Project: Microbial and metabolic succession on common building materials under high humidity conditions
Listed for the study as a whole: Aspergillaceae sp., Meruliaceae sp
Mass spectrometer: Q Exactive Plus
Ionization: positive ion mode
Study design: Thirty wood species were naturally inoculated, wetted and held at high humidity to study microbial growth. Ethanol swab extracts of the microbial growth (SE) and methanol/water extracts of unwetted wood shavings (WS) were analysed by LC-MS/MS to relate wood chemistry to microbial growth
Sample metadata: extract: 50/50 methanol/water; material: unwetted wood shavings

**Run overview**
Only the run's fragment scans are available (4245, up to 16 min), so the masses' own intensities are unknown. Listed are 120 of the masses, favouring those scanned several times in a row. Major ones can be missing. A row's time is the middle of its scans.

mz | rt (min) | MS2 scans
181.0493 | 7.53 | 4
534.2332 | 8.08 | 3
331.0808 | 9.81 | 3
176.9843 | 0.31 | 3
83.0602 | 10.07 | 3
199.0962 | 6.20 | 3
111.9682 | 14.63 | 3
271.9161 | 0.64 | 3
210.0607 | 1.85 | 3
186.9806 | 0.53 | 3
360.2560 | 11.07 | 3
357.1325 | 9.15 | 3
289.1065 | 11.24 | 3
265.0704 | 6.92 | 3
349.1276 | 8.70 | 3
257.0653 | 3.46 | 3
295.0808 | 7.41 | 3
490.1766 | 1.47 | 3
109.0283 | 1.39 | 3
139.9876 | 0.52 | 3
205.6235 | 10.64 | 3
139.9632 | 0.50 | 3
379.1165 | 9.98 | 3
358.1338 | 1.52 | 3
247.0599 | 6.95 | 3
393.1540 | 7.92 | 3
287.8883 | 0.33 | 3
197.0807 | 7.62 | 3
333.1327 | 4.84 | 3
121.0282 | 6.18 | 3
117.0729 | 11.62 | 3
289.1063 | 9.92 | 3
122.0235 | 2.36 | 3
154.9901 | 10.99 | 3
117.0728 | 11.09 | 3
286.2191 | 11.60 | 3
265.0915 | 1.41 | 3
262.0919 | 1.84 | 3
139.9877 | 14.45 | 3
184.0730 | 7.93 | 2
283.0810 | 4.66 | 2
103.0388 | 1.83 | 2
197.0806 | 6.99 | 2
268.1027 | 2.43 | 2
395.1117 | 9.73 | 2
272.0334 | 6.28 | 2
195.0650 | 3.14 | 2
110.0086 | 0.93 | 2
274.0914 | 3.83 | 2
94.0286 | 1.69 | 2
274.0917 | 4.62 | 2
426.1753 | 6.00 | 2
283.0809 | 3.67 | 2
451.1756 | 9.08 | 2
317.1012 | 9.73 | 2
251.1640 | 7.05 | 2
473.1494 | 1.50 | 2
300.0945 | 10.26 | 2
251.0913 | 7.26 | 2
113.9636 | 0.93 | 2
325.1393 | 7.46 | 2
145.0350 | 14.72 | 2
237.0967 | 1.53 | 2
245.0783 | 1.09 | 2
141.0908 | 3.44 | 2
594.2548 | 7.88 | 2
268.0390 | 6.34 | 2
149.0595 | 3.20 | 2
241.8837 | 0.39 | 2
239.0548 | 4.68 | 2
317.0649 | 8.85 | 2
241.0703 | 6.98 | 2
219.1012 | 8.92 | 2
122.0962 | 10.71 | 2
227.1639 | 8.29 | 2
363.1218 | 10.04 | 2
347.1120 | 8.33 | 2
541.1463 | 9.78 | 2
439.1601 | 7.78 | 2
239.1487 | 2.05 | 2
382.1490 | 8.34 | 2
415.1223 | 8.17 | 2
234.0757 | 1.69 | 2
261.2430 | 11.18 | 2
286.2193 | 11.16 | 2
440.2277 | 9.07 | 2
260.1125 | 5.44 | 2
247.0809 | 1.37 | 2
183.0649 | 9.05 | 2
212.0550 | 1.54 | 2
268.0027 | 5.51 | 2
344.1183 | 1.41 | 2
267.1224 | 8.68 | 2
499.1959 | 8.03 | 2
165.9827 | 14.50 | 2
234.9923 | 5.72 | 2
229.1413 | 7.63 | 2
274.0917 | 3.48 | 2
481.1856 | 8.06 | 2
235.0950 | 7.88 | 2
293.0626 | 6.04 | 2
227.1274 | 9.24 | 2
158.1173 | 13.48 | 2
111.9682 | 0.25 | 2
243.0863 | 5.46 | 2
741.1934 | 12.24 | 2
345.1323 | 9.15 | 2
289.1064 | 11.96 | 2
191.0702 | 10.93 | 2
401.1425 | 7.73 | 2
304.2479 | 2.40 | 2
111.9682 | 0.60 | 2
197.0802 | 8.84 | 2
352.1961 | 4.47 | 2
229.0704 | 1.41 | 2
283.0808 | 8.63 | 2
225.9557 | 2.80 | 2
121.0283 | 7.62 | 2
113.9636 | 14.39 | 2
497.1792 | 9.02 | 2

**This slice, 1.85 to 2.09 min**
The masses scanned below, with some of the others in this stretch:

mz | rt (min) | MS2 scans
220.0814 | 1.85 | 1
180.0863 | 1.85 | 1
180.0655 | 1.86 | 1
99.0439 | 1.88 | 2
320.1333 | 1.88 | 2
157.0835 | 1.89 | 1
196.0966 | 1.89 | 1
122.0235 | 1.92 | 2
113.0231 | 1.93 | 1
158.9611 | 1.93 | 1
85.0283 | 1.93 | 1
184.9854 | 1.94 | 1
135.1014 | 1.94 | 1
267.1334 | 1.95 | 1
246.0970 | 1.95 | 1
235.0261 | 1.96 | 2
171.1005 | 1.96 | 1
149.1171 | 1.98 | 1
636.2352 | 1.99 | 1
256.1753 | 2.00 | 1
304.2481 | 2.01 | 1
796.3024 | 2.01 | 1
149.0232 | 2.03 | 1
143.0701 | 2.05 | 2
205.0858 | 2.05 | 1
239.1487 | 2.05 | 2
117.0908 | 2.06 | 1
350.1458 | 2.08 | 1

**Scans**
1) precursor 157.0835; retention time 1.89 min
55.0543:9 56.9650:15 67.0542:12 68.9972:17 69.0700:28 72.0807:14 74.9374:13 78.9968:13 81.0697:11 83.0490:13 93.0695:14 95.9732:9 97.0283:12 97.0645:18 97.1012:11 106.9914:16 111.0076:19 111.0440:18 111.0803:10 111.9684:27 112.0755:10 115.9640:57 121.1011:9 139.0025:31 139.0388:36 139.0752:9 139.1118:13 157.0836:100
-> Tentative composition C6H14NaO3+. This scan alone may not settle the call. Some main peaks are unassigned, so the spectrum may be mixed.

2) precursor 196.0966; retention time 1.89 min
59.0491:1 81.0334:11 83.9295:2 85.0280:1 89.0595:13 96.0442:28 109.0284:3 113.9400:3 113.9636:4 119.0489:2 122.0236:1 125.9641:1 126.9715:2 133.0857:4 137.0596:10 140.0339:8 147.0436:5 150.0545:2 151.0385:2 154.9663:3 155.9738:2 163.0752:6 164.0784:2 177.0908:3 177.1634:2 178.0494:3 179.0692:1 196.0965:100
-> Ion C10H14NO3+, likely [M+H]+ of C10H13NO3; structure open. (p = 0.77).
Peak formulas, by exact mass:
59.0491 C3H7O+
81.0334 C5H5O+
85.0280 C4H5O2+
89.0595 C4H9O2+
96.0442 C5H6NO+
109.0284 C6H5O2+
119.0489 C8H7O+
122.0236 C6H4NO2+
137.0596 C8H9O2+
140.0339 C6H6NO3+
147.0436 C9H7O2+
150.0545 C8H8NO2+
151.0385 C8H7O3+
179.0692 C10H11O3+
196.0965 C10H14NO3+ (precursor)

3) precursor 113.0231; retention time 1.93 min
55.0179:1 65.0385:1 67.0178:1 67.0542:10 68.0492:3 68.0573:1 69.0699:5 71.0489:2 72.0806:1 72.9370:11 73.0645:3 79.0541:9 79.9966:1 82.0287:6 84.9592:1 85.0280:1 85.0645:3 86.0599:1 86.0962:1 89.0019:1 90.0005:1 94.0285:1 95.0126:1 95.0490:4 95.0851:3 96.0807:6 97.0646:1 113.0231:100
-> Ion C5H5O3+, likely [M+H]+ of C5H4O3; structure open.

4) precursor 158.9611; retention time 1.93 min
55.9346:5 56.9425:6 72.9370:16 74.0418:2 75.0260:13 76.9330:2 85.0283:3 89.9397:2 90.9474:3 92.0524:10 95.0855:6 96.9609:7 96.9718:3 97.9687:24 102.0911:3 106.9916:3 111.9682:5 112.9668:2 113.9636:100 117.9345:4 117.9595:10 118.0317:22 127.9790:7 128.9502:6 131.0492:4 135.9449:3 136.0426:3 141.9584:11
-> Likely inorganic or metal-containing ion. (p = 0.80)

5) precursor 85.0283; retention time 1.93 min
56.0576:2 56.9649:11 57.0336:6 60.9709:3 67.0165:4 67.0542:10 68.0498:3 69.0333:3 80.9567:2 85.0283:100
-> Ion formula C4H5O2+; adduct and structure open. This scan alone may not settle the call.

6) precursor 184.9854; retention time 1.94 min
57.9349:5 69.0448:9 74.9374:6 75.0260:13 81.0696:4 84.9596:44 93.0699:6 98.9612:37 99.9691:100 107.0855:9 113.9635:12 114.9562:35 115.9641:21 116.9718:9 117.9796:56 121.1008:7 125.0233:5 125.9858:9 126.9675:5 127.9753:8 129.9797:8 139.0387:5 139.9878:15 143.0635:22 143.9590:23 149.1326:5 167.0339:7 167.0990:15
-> Likely inorganic or metal-containing ion. (p = 0.80)

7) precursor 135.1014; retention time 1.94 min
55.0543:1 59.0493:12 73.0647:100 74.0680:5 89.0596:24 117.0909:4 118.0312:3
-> Likely 2-(2-Ethoxyethoxy)ethanol, CCOCCOCCO (C6H14O3, [M+H]+). (p = 0.80). Likely class: Organooxygen compounds.
Peak formulas, by exact mass:
59.0493 C3H7O+
73.0647 C4H9O+
89.0596 C4H9O2+
Ranked candidates for C6H14O3 [M+H]+:
2-(2-Ethoxyethoxy)ethanol, CCOCCOCCO (0.80)
none of these (0.20)

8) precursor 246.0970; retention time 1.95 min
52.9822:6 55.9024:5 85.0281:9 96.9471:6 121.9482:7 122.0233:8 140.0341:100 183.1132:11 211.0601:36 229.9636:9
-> Tentative composition C10H16NO6+. (p = 0.52).
Peak formulas, by exact mass:
85.0281 C4H5O2+
122.0233 C6H4NO2+
140.0341 C6H6NO3+
211.0601 C10H11O5+
Ranked candidates for C10H15NO6 [M+H]+:
COC(=O)CC(=O)NCC1(C(=O)OC)COC1 (0.11)
none of these (0.89)

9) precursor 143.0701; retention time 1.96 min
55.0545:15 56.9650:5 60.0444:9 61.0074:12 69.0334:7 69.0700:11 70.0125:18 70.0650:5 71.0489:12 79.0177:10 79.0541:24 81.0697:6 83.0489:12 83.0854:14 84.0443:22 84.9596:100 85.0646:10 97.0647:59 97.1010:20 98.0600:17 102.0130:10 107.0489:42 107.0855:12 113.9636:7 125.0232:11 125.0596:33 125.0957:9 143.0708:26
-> Ion C7H11O3+, likely [M+H]+ of C7H10O3; structure open. (p = 0.72).
Peak formulas, by exact mass:
55.0545 C4H7+
69.0334 C4H5O+
69.0700 C5H9+
71.0489 C4H7O+
79.0177 C5H3O+
79.0541 C6H7+
81.0697 C6H9+
83.0489 C5H7O+
85.0646 C5H9O+
97.0647 C6H9O+
107.0489 C7H7O+
125.0596 C7H9O2+
143.0708 C7H11O3+ (precursor)

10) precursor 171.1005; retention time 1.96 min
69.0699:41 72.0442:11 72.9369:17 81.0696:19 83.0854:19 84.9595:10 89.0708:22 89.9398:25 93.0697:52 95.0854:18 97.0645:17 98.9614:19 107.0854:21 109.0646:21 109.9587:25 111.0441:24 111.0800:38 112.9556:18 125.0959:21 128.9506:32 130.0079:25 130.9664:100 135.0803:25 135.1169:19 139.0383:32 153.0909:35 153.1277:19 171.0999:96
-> Ion C9H15O3+, likely [M+H]+ of C9H14O3; structure open.

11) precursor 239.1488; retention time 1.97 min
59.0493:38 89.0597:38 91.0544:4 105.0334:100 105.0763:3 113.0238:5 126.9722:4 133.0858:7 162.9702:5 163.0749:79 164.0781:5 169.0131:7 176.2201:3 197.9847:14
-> [M+H]+ of C10H22O6; best candidate, uncertain: pentaethylene glycol, OCCOCCOCCOCCOCCO. (p = 0.52).
Peak formulas, by exact mass:
59.0493 C3H7O+
89.0597 C4H9O2+
91.0544 C7H7+
105.0334 C7H5O+
113.0238 C5H5O3+
133.0858 C6H13O3+
Ranked candidates for C10H22O6 [M+H]+:
pentaethylene glycol, OCCOCCOCCOCCOCCO (0.52)
none of these (0.48)

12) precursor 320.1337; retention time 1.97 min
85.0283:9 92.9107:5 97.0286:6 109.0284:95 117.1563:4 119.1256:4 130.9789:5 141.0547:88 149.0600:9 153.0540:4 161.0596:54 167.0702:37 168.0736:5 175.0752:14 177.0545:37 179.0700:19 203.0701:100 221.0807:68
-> Ion formula C13H22NO8+; adduct and structure open. (p = 0.99).
Peak formulas, by exact mass:
85.0283 C4H5O2+
97.0286 C5H5O2+
109.0284 C6H5O2+
141.0547 C7H9O3+
149.0600 C9H9O2+
153.0540 C8H9O3+
161.0596 C10H9O2+
167.0702 C9H11O3+
175.0752 C11H11O2+
177.0545 C10H9O3+
179.0700 C10H11O3+
203.0701 C12H11O3+
221.0807 C12H13O4+

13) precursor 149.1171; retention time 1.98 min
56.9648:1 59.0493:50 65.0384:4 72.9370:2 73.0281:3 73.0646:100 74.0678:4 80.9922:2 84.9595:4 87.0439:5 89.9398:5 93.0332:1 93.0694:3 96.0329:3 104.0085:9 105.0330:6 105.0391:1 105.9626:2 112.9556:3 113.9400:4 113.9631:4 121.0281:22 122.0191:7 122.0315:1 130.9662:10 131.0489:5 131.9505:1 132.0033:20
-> Ion C7H17O3+, likely [M+H]+ of C7H16O3; structure open. (p = 0.98).
Peak formulas, by exact mass:
59.0493 C3H7O+
73.0646 C4H9O+
87.0439 C4H7O2+

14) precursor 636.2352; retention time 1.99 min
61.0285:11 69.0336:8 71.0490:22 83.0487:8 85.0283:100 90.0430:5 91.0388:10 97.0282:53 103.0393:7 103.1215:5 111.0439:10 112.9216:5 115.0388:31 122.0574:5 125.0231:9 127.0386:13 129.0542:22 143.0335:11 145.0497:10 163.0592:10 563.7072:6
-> Ion C23H42NO19+, likely [M+NH4]+ of C23H38O19; structure open. (p = 0.99). Likely class: Organooxygen compounds.
Peak formulas, by exact mass:
61.0285 C2H5O2+
69.0336 C4H5O+
71.0490 C4H7O+
83.0487 C5H7O+
85.0283 C4H5O2+
91.0388 C3H7O3+
97.0282 C5H5O2+
103.0393 C4H7O3+
111.0439 C6H7O2+
115.0388 C5H7O3+
125.0231 C6H5O3+
127.0386 C6H7O3+
129.0542 C6H9O3+
143.0335 C6H7O4+
145.0497 C6H9O4+
163.0592 C6H11O5+

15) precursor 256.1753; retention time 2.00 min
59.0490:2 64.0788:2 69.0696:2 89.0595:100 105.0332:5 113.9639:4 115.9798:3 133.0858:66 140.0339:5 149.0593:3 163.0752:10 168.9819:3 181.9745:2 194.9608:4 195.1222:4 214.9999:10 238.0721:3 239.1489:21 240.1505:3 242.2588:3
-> Appears at about the same time as scan 11, and the two masses fit one molecule, C10H22O6, as [M+H]+ there and [M+NH4]+ here. Likely pentaethylene glycol, OCCOCCOCCOCCOCCO (C10H22O6, [M+NH4]+). (p = 0.87).
Peak formulas, by exact mass:
89.0595 C4H9O2+
105.0332 C7H5O+
133.0858 C6H13O3+
239.1489 C10H23O6+
Ranked candidates for C10H22O6 [M+NH4]+:
pentaethylene glycol, OCCOCCOCCOCCOCCO (0.87)
none of these (0.13)

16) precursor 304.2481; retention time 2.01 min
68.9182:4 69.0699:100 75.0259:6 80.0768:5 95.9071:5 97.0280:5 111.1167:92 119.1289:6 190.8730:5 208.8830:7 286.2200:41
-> [M+NH4]+ of C16H30O4; best candidate, uncertain: 2,2,4-Trimethyl-1,3-pentadienol diisobutyrate, CC(C)C(=O)OCC(C)(C)C(OC(=O)C(C)C)C(C)C. (p = 0.66).
Peak formulas, by exact mass:
69.0699 C5H9+
97.0280 C5H5O2+
111.1167 C8H15+
Ranked candidates for C16H30O4 [M+NH4]+:
2,2,4-Trimethyl-1,3-pentadienol diisobutyrate, CC(C)C(=O)OCC(C)(C)C(OC(=O)C(C)C)C(C)C (0.66)
none of these (0.34)

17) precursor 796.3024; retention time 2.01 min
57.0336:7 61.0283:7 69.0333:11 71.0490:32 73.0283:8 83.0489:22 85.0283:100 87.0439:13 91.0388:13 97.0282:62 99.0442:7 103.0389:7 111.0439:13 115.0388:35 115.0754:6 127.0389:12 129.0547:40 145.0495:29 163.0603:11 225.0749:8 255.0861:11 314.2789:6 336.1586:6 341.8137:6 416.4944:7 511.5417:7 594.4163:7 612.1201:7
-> Ion C30H54NO23+, likely [M+NH4]+ of C30H50O23; structure open. (p = 0.86).
Peak formulas, by exact mass:
57.0336 C3H5O+
61.0283 C2H5O2+
69.0333 C4H5O+
71.0490 C4H7O+
73.0283 C3H5O2+
83.0489 C5H7O+
85.0283 C4H5O2+
87.0439 C4H7O2+
91.0388 C3H7O3+
97.0282 C5H5O2+
99.0442 C5H7O2+
103.0389 C4H7O3+
111.0439 C6H7O2+
115.0388 C5H7O3+
115.0754 C6H11O2+
127.0389 C6H7O3+
129.0547 C6H9O3+
145.0495 C6H9O4+
163.0603 C6H11O5+
225.0749 C11H13O5+
255.0861 C12H15O6+
336.1586 C21H22NO3+

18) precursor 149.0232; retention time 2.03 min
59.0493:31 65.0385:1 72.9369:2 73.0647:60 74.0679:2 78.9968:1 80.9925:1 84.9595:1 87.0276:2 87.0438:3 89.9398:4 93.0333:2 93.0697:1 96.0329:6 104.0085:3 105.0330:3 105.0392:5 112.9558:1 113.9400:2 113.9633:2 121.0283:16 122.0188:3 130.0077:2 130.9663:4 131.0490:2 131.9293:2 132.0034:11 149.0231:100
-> Tentative composition C8H5O3+. This scan alone may not settle the call.

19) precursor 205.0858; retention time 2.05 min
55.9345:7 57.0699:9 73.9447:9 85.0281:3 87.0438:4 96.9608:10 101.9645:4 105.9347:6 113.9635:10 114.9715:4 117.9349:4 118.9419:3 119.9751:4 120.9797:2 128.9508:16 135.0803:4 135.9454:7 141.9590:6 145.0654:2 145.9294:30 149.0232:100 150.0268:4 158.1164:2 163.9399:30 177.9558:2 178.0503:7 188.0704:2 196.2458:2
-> [M+H-H2O]+ of C12H14O4; best candidate, uncertain: Monobutyl phthalate, CCCCOC(=O)c1ccccc1C(=O)O. (p = 0.59).
Peak formulas, by exact mass:
57.0699 C4H9+
87.0438 C4H7O2+
135.0803 C9H11O+
149.0232 C8H5O3+
Ranked candidates for C12H14O4 [M+H-H2O]+:
Monobutyl phthalate, CCCCOC(=O)c1ccccc1C(=O)O (0.59)
none of these (0.41)

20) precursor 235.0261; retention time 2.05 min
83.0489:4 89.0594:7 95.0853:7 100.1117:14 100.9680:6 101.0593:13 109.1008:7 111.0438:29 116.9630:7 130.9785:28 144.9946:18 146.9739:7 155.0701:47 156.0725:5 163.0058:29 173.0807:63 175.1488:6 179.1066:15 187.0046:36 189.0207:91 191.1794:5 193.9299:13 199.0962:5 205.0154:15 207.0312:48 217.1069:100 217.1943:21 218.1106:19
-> Likely iron adduct ion: FeC7H15O5+. (p = 0.77)

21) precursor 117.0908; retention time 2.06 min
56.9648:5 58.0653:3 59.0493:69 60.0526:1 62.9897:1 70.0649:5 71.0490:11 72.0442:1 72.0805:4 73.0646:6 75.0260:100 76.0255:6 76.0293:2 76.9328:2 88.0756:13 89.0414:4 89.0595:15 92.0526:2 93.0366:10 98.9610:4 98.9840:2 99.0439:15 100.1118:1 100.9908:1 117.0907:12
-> Ion formula C6H13O2+; adduct and structure open. Some main peaks are unassigned, so the spectrum may be mixed.

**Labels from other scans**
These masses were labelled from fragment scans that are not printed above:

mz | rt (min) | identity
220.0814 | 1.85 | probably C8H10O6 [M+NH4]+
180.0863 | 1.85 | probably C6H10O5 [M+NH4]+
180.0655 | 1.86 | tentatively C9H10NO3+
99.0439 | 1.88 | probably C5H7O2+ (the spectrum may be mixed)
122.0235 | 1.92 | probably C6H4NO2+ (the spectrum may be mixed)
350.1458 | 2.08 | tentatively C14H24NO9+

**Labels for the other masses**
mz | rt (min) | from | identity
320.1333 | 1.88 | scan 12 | C13H22NO8+
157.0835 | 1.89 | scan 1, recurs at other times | tentatively C6H14NaO3+ (the spectrum may be mixed) (perhaps background, or a peak's tail)
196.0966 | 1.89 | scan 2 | probably C10H13NO3 [M+H]+
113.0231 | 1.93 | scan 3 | probably C5H4O3 [M+H]+
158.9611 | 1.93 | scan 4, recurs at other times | probably an inorganic or metal-containing ion (perhaps background, or a peak's tail)
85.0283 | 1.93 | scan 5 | probably C4H5O2+
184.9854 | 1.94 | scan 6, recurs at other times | probably an inorganic or metal-containing ion (perhaps background, or a peak's tail)
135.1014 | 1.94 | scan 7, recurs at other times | likely 2-(2-Ethoxyethoxy)ethanol, C6H14O3 [M+H]+, usually a lab contaminant (perhaps background, or a peak's tail)
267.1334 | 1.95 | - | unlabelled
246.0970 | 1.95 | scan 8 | tentatively C10H16NO6+
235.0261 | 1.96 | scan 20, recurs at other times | probably an iron adduct ion (perhaps background, or a peak's tail)
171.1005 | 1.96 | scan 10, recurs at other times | probably C9H14O3 [M+H]+ (perhaps background, or a peak's tail)
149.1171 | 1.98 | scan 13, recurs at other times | probably C7H16O3 [M+H]+ (perhaps background, or a peak's tail)
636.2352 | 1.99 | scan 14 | probably C23H38O19 [M+NH4]+
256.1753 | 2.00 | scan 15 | likely pentaethylene glycol, C10H22O6 [M+NH4]+, usually a lab contaminant
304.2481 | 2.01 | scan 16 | tentatively 2,2,4-Trimethyl-1,3-pentadienol diisobutyrate, C16H30O4 [M+NH4]+, usually a lab contaminant
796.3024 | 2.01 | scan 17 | probably C30H50O23 [M+NH4]+
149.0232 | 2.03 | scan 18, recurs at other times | tentatively C8H5O3+ (perhaps background, or a peak's tail)
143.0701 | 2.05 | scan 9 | probably C7H10O3 [M+H]+
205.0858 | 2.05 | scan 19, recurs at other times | tentatively Monobutyl phthalate, C12H14O4 [M+H-H2O]+, usually a lab contaminant (perhaps background, or a peak's tail)
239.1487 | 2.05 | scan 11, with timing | probably [M+H]+ of the molecule that gives 256.1753 (likely pentaethylene glycol), usually a lab contaminant
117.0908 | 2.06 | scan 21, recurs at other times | probably C6H13O2+ (the spectrum may be mixed) (perhaps background, or a peak's tail)

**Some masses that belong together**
- At 2.00 min, 2 masses probably come from one molecule, likely pentaethylene glycol (C10H22O6), usually a lab contaminant: 256.1753 [M+NH4]+ and 239.1487 [M+H]+.